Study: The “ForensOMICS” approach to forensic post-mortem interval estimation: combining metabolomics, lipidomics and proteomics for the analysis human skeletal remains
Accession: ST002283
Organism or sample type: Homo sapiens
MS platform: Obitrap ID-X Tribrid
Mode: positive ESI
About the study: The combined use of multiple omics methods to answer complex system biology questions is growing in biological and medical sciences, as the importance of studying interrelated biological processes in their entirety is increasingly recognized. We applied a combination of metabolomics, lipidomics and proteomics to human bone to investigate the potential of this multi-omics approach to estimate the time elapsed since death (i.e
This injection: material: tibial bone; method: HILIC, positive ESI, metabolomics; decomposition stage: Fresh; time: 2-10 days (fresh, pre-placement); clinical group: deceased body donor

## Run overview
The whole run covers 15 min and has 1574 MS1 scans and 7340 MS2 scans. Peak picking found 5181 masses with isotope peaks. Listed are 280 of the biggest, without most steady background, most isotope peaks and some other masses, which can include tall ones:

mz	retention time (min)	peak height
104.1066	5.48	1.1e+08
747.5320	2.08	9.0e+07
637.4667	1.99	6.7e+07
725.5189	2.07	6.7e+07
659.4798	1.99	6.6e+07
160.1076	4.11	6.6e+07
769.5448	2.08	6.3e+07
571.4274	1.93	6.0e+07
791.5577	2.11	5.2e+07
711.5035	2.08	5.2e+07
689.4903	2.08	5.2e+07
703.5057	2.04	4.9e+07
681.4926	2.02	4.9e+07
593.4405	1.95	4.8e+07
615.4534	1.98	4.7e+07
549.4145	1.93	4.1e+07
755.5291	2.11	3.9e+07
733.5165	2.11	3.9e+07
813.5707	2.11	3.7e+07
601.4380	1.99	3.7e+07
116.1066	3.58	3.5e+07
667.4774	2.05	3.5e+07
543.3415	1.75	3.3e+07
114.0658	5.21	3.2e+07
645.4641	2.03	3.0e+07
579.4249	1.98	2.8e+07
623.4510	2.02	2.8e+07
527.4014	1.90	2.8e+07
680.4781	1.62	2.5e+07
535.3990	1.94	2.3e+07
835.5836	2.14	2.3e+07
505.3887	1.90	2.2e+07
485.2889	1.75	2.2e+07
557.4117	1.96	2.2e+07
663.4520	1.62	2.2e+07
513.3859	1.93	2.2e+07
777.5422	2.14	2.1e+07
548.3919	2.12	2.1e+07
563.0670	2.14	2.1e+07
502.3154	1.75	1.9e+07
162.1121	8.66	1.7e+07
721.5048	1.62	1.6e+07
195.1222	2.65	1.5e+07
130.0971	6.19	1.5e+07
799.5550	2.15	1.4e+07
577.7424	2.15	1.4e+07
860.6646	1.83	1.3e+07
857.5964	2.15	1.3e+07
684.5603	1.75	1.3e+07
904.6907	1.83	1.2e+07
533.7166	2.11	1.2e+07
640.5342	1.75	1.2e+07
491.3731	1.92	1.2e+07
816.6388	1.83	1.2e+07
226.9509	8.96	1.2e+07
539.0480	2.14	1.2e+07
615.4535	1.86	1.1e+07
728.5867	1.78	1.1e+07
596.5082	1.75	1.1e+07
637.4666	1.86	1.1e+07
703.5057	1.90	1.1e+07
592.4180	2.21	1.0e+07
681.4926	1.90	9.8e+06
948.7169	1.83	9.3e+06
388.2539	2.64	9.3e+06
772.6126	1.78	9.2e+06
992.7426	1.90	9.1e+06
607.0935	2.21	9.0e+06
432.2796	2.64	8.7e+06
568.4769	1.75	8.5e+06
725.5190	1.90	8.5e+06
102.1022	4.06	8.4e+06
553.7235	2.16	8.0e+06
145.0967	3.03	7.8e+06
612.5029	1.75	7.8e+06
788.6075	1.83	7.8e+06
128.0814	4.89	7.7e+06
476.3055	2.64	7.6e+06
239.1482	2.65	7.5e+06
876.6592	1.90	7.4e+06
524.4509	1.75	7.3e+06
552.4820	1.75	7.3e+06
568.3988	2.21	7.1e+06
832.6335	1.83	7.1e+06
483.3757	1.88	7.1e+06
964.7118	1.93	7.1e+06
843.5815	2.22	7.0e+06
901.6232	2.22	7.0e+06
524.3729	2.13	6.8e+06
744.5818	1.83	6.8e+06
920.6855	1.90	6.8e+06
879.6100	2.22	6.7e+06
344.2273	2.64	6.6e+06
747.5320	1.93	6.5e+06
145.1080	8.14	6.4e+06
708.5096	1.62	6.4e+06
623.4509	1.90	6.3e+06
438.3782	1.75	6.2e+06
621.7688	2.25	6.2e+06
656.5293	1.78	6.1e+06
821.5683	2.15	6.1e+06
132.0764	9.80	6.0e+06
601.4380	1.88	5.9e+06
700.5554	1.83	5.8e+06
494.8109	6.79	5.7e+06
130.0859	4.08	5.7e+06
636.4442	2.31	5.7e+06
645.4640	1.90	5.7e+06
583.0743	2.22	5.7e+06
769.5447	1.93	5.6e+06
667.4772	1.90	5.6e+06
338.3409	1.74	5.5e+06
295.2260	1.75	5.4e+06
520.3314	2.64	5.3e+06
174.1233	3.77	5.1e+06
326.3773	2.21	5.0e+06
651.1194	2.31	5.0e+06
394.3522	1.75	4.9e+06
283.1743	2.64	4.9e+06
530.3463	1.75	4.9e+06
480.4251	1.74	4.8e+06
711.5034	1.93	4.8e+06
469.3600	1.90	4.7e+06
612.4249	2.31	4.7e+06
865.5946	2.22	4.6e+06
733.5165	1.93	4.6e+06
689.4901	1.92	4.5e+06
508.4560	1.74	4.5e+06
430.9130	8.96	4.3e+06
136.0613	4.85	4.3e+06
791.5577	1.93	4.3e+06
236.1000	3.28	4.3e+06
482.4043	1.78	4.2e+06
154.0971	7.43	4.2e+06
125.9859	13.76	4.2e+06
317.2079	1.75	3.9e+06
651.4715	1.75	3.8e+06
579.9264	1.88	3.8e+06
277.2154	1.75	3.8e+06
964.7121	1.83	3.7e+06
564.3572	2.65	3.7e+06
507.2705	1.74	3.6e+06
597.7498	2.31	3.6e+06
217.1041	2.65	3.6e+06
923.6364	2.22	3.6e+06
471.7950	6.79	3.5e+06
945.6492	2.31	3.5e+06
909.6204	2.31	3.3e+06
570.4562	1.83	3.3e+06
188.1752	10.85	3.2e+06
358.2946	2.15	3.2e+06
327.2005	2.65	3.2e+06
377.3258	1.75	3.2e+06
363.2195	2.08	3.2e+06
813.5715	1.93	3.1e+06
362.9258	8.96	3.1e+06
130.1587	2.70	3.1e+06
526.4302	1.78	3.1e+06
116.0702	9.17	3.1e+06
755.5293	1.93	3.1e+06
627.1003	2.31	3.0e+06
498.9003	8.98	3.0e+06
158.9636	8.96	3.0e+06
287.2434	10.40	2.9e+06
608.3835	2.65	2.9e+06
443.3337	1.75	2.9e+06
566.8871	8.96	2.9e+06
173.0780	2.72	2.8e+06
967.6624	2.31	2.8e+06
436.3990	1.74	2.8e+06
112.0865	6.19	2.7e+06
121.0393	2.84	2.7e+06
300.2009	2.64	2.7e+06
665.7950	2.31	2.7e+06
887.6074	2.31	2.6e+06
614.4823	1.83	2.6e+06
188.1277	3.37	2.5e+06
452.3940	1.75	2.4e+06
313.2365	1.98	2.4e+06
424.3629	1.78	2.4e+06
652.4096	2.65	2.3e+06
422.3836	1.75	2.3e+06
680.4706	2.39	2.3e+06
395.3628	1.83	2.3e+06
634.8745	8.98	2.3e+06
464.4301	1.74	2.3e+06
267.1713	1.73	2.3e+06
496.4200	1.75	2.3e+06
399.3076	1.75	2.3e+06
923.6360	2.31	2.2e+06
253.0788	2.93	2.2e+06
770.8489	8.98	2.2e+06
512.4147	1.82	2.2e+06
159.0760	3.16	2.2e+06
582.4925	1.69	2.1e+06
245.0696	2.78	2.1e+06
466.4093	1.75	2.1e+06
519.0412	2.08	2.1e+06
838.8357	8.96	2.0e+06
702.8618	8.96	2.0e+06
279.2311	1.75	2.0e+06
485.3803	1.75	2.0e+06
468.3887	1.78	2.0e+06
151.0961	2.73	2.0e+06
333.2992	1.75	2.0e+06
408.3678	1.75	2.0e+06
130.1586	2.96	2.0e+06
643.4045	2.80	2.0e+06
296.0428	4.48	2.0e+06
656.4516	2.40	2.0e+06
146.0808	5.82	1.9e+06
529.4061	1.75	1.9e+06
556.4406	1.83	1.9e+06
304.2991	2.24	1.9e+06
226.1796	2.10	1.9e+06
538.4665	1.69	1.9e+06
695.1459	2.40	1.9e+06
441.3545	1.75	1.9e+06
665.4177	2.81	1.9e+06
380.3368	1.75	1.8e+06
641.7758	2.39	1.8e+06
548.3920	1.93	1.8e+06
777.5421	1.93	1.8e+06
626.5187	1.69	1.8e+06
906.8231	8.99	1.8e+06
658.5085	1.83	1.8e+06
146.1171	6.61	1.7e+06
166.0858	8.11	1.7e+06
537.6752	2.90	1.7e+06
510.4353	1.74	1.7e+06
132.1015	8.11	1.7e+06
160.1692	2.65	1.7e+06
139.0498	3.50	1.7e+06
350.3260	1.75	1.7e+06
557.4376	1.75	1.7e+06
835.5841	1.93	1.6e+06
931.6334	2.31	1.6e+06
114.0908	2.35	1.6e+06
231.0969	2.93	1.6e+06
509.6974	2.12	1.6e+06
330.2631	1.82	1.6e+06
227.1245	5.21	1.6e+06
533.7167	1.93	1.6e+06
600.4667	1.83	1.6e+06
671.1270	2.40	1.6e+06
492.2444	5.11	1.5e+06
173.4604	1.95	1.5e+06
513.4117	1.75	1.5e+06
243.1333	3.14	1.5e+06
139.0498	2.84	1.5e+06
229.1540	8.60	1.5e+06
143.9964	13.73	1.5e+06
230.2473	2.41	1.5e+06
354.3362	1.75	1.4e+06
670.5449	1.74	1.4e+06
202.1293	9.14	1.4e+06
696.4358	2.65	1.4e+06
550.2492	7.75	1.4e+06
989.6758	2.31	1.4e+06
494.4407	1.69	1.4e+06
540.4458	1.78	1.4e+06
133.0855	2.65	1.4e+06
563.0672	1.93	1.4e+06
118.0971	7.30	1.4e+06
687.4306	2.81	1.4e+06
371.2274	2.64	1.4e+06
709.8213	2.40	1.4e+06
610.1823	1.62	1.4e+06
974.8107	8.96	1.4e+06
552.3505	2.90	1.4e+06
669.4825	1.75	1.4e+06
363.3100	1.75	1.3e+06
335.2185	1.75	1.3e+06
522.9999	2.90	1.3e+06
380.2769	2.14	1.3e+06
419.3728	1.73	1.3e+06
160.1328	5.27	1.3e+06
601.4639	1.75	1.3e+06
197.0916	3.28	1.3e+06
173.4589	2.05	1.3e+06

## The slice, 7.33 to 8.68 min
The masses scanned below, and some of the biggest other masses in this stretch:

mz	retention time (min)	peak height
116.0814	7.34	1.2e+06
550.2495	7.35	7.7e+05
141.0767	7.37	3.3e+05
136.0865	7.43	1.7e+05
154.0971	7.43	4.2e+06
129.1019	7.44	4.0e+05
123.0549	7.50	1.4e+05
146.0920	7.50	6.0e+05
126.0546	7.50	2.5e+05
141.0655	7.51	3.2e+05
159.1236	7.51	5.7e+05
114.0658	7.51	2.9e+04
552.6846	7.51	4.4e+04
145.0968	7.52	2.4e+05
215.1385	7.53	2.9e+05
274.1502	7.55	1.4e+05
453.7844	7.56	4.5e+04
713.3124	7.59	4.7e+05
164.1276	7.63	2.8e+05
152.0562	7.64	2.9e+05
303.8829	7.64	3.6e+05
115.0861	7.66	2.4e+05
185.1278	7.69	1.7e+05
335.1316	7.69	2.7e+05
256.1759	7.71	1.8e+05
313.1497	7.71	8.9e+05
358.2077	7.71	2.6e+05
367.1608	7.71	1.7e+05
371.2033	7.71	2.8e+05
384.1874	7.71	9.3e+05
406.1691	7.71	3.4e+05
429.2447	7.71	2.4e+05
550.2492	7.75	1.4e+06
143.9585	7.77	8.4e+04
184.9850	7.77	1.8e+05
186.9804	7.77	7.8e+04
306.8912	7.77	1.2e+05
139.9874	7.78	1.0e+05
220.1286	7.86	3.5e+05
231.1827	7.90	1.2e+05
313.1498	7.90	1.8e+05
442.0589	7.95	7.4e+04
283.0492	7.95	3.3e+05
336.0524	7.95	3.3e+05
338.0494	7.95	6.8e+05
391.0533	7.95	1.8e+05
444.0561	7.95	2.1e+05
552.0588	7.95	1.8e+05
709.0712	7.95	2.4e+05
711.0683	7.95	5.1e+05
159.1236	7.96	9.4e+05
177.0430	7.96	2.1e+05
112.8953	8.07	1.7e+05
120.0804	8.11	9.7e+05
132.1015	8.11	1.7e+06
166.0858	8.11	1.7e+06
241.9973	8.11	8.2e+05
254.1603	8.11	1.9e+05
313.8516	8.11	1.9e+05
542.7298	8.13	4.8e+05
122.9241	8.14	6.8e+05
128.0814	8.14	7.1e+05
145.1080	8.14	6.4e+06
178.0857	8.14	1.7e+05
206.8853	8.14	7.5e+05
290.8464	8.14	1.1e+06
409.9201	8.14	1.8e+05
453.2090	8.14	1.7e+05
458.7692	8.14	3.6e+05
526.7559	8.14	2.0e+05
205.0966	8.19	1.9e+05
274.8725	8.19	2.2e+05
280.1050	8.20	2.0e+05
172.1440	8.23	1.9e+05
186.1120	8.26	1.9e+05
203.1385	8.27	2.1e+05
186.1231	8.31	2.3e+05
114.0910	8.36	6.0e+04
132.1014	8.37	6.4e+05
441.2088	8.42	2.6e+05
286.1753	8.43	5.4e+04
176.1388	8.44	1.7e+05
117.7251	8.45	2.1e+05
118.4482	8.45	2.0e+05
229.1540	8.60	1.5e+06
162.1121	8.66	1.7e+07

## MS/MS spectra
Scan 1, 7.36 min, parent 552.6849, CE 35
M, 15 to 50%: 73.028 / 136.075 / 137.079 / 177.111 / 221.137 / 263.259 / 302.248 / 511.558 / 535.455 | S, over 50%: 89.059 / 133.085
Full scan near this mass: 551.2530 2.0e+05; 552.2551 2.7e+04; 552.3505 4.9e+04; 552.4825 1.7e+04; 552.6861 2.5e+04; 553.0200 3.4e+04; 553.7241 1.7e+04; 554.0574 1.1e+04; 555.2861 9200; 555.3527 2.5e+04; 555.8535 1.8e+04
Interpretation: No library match. No formula scored well. The spectrum may be mixed.

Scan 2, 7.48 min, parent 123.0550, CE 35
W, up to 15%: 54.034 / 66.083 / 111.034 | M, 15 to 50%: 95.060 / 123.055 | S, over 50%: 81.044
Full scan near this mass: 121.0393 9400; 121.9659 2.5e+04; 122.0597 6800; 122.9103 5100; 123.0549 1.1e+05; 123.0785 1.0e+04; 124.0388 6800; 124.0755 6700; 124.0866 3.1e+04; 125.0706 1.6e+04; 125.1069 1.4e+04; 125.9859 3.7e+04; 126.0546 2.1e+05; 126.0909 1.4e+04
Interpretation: Peaks explained: 95.060 C5H7N2+, 81.044 C4H5N2+, 54.034 C3H4N+. Likely imidazole propionate, O=C(O)CCc1c[nH]cn1 (C6H8N2O2, [M+H-H2O]+). (p = 0.81). Class: Azoles.
Ranked candidates for C6H8N2O2 [M+H-H2O]+:
0.81 imidazole propionate, O=C(O)CCc1c[nH]cn1
0.19 something else

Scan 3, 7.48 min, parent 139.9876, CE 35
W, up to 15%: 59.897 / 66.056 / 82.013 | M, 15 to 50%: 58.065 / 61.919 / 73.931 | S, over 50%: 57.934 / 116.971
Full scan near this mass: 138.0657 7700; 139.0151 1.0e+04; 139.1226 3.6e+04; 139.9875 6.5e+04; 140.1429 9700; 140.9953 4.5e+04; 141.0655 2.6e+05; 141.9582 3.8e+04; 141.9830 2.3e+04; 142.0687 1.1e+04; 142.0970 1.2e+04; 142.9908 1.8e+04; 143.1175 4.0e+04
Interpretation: Reads as inorganic or metal-containing ion. A better scan would help confirm this. (p = 0.78)

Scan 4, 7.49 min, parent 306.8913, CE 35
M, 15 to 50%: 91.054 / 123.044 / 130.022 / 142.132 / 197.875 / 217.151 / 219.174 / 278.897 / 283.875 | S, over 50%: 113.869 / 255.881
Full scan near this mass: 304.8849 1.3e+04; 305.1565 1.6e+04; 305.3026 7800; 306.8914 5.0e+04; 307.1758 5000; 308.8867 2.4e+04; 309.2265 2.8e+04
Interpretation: Reads as inorganic or metal-containing ion. (p = 0.80)

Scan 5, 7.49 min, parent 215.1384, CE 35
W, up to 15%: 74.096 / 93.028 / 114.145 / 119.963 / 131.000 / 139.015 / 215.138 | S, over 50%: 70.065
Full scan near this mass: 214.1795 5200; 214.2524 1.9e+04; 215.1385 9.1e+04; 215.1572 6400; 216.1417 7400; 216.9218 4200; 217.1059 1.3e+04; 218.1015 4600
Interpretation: Best ion formula, uncertain: C10H19N2O3+. (p = 0.74). Class: Carboxylic acids and derivatives.
Ranked candidates for C10H18N2O3 [M+H]+:
0.20 H-Pro-Val-OH, CC(C)C(NC(=O)C1CCCN1)C(=O)O
0.80 something else

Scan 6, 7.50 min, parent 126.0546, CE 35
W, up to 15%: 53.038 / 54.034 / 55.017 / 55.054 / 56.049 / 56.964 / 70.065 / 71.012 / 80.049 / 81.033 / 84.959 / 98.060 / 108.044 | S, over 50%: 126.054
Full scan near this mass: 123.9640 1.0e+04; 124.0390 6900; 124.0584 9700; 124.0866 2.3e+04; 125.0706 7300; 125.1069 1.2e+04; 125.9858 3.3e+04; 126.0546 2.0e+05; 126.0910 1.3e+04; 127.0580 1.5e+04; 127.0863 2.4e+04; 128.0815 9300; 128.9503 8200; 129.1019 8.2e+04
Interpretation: Assigned product ions: 81.033 C5H5O+, 71.012 C3H3O2+, 56.049 C3H6N+, 53.038 C4H5+. Ion C6H8NO2+, likely [M+H]+ of C6H7NO2; structure open. (p = 0.78).
Ranked candidates for C6H7NO2 [M+H]+:
0.09 7-methyl-4H-1,4-oxazepin-5-one, CC1=CC(=O)NC=CO1
0.06 2-methyl-4H-1,4-oxazepin-5-one, CC1=CNC(=O)C=CO1
0.04 Cc1occc(=O)c1N (in silico)
0.03 2-methyl-1,4-oxazepin-6-ol, CC1=CN=CC(O)=CO1
0.03 Cc1c(N)occc1=O (in silico)
0.75 something else

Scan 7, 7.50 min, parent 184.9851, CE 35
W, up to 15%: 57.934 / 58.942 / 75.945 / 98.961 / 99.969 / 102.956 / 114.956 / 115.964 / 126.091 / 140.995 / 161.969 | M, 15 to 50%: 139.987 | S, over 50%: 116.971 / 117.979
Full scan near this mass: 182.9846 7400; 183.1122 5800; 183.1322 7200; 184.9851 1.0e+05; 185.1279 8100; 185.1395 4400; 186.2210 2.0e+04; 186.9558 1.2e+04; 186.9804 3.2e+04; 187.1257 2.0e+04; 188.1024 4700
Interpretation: Reads as inorganic or metal-containing ion. (p = 0.80)

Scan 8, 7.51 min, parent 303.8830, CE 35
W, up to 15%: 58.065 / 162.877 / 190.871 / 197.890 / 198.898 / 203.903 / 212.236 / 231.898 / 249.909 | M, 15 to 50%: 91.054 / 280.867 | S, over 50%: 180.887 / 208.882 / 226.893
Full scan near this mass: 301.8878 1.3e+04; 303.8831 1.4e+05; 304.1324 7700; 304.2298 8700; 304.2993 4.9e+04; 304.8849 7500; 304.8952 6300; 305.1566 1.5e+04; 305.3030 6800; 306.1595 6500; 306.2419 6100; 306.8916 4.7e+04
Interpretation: Reads as inorganic or metal-containing ion. (p = 0.80)

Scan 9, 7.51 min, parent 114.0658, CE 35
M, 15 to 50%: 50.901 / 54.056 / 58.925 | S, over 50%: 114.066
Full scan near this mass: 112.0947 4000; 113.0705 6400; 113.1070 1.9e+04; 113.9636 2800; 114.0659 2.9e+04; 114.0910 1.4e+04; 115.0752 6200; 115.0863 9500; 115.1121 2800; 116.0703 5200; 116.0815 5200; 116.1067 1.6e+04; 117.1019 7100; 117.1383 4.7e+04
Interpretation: The ion is C4H8N3O+. A better scan would help confirm this.

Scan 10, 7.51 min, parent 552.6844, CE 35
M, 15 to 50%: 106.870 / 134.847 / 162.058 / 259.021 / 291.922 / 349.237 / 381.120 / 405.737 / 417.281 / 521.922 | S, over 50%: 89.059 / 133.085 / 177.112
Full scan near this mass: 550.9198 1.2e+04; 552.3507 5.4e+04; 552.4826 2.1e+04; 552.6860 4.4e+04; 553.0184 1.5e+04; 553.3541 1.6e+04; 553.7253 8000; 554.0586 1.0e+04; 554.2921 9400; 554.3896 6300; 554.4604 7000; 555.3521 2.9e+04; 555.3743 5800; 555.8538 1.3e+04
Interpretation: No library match. No formula scored well. The spectrum may be mixed.

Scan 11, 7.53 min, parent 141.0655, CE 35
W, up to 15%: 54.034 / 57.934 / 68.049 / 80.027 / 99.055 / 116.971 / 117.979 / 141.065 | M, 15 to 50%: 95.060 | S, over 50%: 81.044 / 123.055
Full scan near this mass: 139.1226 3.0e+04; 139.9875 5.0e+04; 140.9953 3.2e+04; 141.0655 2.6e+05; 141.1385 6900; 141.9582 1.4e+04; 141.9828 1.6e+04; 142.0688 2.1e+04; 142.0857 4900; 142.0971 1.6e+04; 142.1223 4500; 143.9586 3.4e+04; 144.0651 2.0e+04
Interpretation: Appears at about the same time as scan 2, and the two masses fit one molecule, C6H8N2O2, as [M+H-H2O]+ there and [M+H]+ here. Assigned ions: 123.055 C6H7N2O+, 95.060 C5H7N2+, 81.044 C4H5N2+. Tentatively imidazole propionate, O=C(O)CCc1c[nH]cn1 (C6H8N2O2, [M+H]+). (p = 0.53). Class: Azoles.
Ranked candidates for C6H8N2O2 [M+H]+:
0.53 imidazole propionate, O=C(O)CCc1c[nH]cn1
0.05 2-(1,2-dihydropyrazin-2-yl)acetic acid, O=C(O)CC1C=NC=CN1
0.42 something else

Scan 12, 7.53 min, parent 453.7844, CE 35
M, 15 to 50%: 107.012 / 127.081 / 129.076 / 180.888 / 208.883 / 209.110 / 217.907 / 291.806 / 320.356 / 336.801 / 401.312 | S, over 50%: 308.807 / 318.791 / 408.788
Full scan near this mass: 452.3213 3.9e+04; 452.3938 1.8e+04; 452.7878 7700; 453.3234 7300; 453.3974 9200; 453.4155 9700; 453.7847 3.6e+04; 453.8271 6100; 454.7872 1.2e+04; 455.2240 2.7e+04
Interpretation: Reads as inorganic or metal-containing ion. A better scan would help confirm this. (p = 0.78)

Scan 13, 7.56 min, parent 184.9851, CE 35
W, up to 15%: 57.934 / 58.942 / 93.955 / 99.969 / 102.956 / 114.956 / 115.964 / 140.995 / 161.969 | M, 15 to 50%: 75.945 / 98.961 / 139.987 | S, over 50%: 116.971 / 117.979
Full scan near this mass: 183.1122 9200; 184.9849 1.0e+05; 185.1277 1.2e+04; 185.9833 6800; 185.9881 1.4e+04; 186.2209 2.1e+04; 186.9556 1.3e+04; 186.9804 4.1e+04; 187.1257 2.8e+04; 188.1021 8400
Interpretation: Reads as inorganic or metal-containing ion. (p = 0.80)

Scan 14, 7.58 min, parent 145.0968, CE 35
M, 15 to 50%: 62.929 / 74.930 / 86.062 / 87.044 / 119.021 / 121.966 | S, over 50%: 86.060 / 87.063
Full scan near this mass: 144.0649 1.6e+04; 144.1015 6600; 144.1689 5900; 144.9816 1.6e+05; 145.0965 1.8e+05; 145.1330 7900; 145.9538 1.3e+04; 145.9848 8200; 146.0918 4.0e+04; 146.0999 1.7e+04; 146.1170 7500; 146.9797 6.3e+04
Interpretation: Assigned product ions: 87.044 C4H7O2+, 86.060 C4H8NO+. Ion C6H13N2O2+, likely [M+H]+ of C6H12N2O2; structure open. Some main peaks are unassigned, so the spectrum may be mixed. The spectrum may be mixed.

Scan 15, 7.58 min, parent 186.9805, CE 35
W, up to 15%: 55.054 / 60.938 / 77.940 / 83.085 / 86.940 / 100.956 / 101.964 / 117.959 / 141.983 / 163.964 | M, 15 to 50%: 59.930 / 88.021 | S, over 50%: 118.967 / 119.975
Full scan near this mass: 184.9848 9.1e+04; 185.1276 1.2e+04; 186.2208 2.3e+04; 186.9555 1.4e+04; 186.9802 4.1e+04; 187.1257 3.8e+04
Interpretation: Reads as inorganic or metal-containing ion. (p = 0.80) The spectrum may be mixed.

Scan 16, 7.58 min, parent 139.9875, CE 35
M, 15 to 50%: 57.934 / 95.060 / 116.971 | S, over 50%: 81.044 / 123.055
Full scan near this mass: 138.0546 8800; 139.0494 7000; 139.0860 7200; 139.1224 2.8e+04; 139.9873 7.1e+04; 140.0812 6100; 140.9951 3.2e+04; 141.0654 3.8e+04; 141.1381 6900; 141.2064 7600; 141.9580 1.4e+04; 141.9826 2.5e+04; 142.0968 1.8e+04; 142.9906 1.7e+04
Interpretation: Reads as inorganic or metal-containing ion. A better scan would help confirm this. (p = 0.78)

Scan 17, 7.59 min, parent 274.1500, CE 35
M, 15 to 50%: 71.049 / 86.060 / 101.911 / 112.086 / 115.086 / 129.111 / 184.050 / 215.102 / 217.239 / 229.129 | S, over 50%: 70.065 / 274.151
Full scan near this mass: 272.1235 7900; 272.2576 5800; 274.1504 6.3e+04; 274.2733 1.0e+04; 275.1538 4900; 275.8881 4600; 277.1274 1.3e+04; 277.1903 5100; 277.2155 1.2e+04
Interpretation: Assigned product ions: 229.129 C9H17N4O3+, 215.102 C9H15N2O4+, 71.049 C4H7O+, 70.065 C4H8N+. Ion C10H20N5O4+, likely [M+H]+ of C10H19N5O4; structure open. (p = 0.89) Class: Carboxylic acids and derivatives.

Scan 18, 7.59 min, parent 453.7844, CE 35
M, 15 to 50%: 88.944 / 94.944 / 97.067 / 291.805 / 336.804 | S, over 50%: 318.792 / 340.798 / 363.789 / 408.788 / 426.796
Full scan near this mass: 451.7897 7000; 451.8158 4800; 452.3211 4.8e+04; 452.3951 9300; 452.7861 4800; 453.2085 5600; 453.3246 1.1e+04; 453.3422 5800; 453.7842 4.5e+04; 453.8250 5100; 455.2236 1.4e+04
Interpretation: Reads as inorganic or metal-containing ion. (p = 0.65)

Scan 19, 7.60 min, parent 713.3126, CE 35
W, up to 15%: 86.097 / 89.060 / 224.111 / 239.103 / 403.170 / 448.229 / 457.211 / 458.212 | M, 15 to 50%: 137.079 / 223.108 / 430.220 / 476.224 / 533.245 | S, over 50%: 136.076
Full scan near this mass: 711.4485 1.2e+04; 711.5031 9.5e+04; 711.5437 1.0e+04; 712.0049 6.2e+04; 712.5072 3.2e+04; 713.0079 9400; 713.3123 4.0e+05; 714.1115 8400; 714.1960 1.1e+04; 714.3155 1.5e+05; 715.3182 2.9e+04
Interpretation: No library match. No formula scored well.

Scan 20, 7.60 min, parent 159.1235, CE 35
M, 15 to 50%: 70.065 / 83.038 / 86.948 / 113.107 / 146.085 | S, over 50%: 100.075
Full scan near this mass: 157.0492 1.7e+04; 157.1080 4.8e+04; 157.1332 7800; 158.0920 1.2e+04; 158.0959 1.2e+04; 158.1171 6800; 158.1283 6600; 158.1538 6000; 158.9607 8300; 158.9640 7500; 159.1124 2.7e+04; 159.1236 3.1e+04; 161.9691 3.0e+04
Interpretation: Best ion formula, uncertain: C6H15N4O+. (p = 0.68) The spectrum may be mixed.
Ranked candidates for C6H14N4O [M+H]+:
0.20 2-[(4S)-4-amino-5-oxopentyl]guanidine, N=C(N)NCCCC(N)C=O
0.03 2-(2-methoxybutylideneamino)guanidine, CCC(C=NN=C(N)N)OC
0.77 something else

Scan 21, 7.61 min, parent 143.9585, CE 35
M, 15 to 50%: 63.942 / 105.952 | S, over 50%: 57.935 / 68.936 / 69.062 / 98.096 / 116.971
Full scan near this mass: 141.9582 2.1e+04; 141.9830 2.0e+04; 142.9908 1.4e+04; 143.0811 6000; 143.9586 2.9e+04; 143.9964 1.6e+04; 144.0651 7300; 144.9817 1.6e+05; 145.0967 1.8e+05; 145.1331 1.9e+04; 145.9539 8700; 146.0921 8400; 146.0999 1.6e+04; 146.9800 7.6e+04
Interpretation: Reads as inorganic or metal-containing ion. A better scan would help confirm this. (p = 0.78)

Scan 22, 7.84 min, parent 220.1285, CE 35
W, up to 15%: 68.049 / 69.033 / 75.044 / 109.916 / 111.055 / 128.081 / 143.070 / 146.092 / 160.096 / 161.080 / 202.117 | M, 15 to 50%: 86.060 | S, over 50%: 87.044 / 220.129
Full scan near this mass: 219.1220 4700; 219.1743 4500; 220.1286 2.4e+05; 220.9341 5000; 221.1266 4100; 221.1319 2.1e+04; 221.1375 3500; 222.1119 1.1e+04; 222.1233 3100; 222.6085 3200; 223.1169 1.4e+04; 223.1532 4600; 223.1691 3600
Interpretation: Assigned ions: 146.092 C5H12N3O2+, 128.081 C5H10N3O+, 87.044 C4H7O2+, 86.060 C4H8NO+. Ion C8H18N3O4+, likely [M+H]+ of C8H17N3O4; structure open. (p = 0.98).
Ranked candidates for C8H17N3O4 [M+H]+:
0.19 NC(N)=NCCCC(=O)OCC(O)CO (in silico)
0.04 NC(N)=NCCCC(=O)OC(CO)CO (in silico)
0.77 something else

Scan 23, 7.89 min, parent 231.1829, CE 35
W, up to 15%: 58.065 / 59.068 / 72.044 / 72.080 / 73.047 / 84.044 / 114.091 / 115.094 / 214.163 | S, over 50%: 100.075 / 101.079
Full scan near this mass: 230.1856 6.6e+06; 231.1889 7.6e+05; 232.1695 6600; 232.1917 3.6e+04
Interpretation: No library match. No formula scored well. The spectrum may be mixed.

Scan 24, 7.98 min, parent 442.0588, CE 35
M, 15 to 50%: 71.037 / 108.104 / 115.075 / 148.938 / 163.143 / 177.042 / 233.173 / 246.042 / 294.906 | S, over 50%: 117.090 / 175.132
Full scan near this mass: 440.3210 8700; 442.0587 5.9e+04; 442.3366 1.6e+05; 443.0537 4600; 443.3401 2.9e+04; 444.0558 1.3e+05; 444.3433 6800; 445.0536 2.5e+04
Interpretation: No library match. No formula scored well. The spectrum may be mixed.

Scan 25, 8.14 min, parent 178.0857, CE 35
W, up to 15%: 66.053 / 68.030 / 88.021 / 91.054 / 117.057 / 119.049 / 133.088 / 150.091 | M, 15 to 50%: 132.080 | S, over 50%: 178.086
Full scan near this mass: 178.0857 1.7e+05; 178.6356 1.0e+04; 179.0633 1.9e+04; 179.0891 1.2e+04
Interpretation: Fragments: 150.091 C9H12NO+, 132.080 C9H10N+, 119.049 C8H7O+, 91.054 C7H7+. Ion C10H12NO2+, likely [M+H]+ of C10H11NO2; structure open. (p = 0.95).
Ranked candidates for C10H11NO2 [M+H]+:
0.44 1,2,3,4-tetrahydroquinoline-2-carboxylic acid, O=C(O)C1CCc2ccccc2N1
0.04 1,2,3,4-tetrahydroquinolin-2-yl formate, O=COC1CCc2ccccc2N1
0.52 something else

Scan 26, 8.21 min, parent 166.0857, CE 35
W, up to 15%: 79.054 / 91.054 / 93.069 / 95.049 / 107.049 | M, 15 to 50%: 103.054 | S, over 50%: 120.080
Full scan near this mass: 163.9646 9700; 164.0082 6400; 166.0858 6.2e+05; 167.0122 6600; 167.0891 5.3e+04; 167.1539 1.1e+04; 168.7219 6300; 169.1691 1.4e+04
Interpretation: Assigned ions: 120.080 C8H10N+, 103.054 C8H7+. Level 2: Phenylalanine | C9H11NO2 | [M+H]+ | c1cccc(CC(N)C(=O)O)c1. Belongs to Organic acids and derivatives / Carboxylic acids and derivatives.

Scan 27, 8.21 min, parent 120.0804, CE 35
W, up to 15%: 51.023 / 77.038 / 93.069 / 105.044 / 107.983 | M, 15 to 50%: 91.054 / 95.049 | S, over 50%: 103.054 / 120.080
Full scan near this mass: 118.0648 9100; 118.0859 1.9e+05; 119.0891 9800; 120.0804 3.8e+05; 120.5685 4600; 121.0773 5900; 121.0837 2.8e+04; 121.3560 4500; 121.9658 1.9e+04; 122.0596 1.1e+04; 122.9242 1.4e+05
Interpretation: Elutes with scan 26, whose fragments include this mass, so it may be a piece formed before the scan. Without that clue: Fragments: 103.054 C8H7+, 93.069 C7H9+, 91.054 C7H7+, 77.038 C6H5+, 51.023 C4H3+. The ion is C8H10N+. Possibly formed in the source. (p = 1.00)

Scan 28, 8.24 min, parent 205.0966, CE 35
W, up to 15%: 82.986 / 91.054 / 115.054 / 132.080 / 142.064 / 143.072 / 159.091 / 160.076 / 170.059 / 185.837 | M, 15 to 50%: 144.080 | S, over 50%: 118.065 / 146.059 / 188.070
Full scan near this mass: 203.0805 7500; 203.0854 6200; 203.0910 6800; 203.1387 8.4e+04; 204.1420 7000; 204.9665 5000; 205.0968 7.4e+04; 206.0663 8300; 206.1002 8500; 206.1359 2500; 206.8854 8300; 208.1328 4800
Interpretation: The precursor loses H3N (ammonia) to 188.070. [M+H]+, C11H12N2O2, NC(Cc1c[nH]c2ccccc12)C(=O)O, Tryptophan [level 2]. Class: Organoheterocyclic compounds > Indoles and derivatives.

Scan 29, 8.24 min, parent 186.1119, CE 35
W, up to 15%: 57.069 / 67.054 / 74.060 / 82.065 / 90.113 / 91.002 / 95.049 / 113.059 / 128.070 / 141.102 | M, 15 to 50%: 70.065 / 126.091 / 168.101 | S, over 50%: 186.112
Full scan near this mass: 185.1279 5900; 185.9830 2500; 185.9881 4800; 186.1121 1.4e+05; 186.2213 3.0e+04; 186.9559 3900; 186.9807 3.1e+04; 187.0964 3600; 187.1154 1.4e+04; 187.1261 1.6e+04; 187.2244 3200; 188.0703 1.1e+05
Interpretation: Fragments: 168.101 C9H14NO2+, 128.070 C6H10NO2+, 126.091 C7H12NO+, 95.049 C6H7O+, 70.065 C4H8N+, 67.054 C5H7+. The ion is C9H16NO3+. (p = 1.00)

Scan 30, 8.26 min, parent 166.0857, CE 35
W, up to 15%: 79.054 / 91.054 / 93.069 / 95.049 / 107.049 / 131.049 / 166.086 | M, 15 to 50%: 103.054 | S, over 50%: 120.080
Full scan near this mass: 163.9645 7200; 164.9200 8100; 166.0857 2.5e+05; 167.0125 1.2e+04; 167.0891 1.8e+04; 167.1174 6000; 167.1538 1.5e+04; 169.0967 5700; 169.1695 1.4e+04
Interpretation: Phenylalanine, C9H11NO2, [M+H]+, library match (level 2). SMILES NC(Cc1ccccc1)C(=O)O. Belongs to Organic acids and derivatives / Carboxylic acids and derivatives.

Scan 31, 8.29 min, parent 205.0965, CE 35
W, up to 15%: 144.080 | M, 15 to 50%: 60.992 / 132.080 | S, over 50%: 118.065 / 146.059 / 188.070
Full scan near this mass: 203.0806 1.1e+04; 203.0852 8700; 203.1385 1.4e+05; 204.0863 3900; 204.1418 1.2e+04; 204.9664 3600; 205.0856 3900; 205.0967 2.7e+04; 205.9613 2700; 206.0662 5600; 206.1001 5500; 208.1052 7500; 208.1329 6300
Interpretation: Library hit: Tryptophan; C11H12N2O2; [M+H]+; NC(Cc1c[nH]c2ccccc12)C(=O)O. Could also be O=C(O)CNCc1c[nH]c2ccccc12. (Organoheterocyclic compounds > Indoles and derivatives)

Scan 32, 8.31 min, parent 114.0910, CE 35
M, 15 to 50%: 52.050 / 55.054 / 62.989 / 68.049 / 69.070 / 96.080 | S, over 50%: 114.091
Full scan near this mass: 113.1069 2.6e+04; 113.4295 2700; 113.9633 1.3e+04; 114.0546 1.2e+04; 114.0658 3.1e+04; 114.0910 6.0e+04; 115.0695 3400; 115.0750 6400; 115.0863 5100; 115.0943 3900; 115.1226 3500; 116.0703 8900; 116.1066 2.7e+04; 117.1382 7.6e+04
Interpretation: Assigned ions: 96.080 C6H10N+, 69.070 C5H9+, 68.049 C4H6N+, 55.054 C4H7+. The ion is C6H12NO+. (p = 1.00)

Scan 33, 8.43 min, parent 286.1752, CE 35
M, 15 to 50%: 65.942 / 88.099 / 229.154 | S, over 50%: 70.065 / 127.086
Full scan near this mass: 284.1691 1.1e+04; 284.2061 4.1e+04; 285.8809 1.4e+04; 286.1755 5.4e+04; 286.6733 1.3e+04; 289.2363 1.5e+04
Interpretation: Fragment formulas: 127.086 C6H11N2O+, 70.065 C4H8N+. Ion C13H24N3O4+, likely [M+H]+ of C13H23N3O4; structure open. (p = 0.98) Class: Polypeptides.

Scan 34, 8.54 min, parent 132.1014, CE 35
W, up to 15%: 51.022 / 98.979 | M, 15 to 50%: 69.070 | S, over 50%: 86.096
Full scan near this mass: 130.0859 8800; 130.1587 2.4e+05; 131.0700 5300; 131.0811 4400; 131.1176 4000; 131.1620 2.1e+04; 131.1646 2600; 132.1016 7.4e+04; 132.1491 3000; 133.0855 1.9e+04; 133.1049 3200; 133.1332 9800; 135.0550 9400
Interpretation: Assigned product ions: 86.096 C5H12N+, 69.070 C5H9+. Ion C6H14NO2+, likely [M+H]+ of C6H13NO2; structure open. (p = 0.99). Class: Carboxylic acids and derivatives.
Ranked candidates for C6H13NO2 [M+H]+:
0.31 Isoleucine, CCC(C)C(N)C(=O)O
0.09 Leucine, CC(C)CC(N)C(=O)O
0.06 Norleucine, CCCCC(N)C(=O)O
0.54 something else

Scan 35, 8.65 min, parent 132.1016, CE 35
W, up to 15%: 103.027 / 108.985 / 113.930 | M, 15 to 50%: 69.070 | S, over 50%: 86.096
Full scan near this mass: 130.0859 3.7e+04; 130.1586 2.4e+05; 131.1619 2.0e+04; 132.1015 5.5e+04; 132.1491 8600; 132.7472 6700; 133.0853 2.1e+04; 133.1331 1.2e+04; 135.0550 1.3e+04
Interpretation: Peaks explained: 86.096 C5H12N+, 69.070 C5H9+. Ion C6H14NO2+, likely [M+H]+ of C6H13NO2; structure open. (p = 0.93) Class: Carboxylic acids and derivatives.

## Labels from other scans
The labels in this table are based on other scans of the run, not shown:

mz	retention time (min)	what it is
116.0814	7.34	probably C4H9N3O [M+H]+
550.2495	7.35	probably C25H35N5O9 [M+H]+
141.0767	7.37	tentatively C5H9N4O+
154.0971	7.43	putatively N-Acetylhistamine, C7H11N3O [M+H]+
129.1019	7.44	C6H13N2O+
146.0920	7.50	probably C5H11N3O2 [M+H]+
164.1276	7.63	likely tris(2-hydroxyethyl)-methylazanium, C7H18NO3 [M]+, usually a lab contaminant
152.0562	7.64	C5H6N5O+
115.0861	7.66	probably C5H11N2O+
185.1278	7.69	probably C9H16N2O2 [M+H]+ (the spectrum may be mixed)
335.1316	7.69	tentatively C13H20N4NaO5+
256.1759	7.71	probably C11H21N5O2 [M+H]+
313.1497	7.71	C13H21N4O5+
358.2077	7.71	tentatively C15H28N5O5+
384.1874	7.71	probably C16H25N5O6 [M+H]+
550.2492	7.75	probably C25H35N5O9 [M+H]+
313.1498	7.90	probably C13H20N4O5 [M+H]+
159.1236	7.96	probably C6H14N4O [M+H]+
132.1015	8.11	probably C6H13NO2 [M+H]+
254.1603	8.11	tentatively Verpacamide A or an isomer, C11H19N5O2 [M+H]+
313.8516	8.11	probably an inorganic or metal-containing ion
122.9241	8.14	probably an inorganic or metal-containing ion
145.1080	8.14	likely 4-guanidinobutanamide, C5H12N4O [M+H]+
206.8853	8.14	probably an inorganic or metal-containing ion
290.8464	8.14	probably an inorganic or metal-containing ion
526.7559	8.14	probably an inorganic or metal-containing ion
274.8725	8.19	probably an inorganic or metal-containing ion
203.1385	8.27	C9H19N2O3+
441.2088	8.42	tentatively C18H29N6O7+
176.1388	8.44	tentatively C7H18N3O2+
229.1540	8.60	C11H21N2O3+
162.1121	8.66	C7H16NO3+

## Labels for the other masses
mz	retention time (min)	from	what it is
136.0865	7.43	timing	probably [M+H-H2O]+ of the molecule that gives 154.0971 (putatively N-Acetylhistamine)
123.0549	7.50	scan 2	likely imidazole propionate, C6H8N2O2 [M+H-H2O]+
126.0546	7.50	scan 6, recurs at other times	probably C6H7NO2 [M+H]+ (perhaps background, or a peak's tail)
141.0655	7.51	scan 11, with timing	probably [M+H]+ of the molecule that gives 123.0549 (likely imidazole propionate)
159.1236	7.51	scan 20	tentatively C6H15N4O+ (the spectrum may be mixed)
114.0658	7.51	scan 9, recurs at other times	probably C4H8N3O+ (perhaps background, or a peak's tail)
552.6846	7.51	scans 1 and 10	unassigned
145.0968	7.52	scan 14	probably C6H12N2O2 [M+H]+ (the spectrum may be mixed)
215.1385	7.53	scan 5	tentatively C10H19N2O3+
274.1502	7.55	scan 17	probably C10H19N5O4 [M+H]+
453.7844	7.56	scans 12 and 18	probably an inorganic or metal-containing ion
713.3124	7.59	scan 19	unassigned
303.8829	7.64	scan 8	probably an inorganic or metal-containing ion
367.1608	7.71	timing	probably [M+H-NH3]+ of the molecule that gives 384.1874 (C16H25N5O6)
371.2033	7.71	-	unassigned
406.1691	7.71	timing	probably [M+Na]+ of the molecule that gives 384.1874 (C16H25N5O6)
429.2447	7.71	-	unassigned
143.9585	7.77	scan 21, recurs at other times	probably an inorganic or metal-containing ion (perhaps background, or a peak's tail)
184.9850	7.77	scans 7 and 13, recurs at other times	probably an inorganic or metal-containing ion (perhaps background, or a peak's tail)
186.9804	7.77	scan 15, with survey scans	probably an isotope peak of 184.9850
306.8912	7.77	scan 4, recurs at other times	probably an inorganic or metal-containing ion (perhaps background, or a peak's tail)
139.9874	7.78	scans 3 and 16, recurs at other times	probably an inorganic or metal-containing ion (perhaps background, or a peak's tail)
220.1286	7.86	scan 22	probably C8H17N3O4 [M+H]+
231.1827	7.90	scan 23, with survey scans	probably an isotope peak of 230.1856
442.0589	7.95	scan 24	unassigned
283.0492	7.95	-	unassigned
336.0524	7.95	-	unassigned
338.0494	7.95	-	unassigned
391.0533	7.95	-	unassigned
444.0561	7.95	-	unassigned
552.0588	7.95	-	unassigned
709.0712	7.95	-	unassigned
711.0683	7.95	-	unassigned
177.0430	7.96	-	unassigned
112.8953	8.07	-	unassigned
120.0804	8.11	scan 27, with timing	C8H10N+, probably an in-source fragment of the molecule that gives 166.0858 (putatively Phenylalanine)
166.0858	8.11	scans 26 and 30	putatively Phenylalanine, C9H11NO2 [M+H]+
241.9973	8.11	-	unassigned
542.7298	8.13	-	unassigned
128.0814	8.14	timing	probably [M+H-NH3]+ of the molecule that gives 145.1080 (likely 4-guanidinobutanamide)
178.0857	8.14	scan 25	probably C10H11NO2 [M+H]+
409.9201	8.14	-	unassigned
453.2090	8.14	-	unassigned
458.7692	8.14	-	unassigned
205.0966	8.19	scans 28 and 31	putatively Tryptophan, C11H12N2O2 [M+H]+
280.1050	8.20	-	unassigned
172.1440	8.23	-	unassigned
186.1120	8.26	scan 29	C9H16NO3+
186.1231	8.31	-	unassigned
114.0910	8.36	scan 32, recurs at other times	C6H12NO+ (perhaps background, or a peak's tail)
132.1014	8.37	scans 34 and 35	probably C6H13NO2 [M+H]+
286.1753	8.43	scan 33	probably C13H23N3O4 [M+H]+
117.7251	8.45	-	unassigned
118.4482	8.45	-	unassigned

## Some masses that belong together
- At 7.43 min, 2 masses probably come from one molecule, putatively N-Acetylhistamine (C7H11N3O): 154.0971 [M+H]+ and 136.0865 [M+H-H2O]+.
- At 7.50 min, 2 masses probably come from one molecule, likely imidazole propionate (C6H8N2O2): 123.0549 [M+H-H2O]+ and 141.0655 [M+H]+.
- At 7.71 min, 3 masses probably come from one molecule, C16H25N5O6: 384.1874 [M+H]+, 406.1691 [M+Na]+ and 367.1608 [M+H-NH3]+.
- At 8.11 min, 2 masses probably come from one molecule, putatively Phenylalanine (C9H11NO2): 166.0858 [M+H]+ and 120.0804 fragment.
- At 8.14 min, 2 masses probably come from one molecule, likely 4-guanidinobutanamide (C5H12N4O): 145.1080 [M+H]+ and 128.0814 [M+H-NH3]+.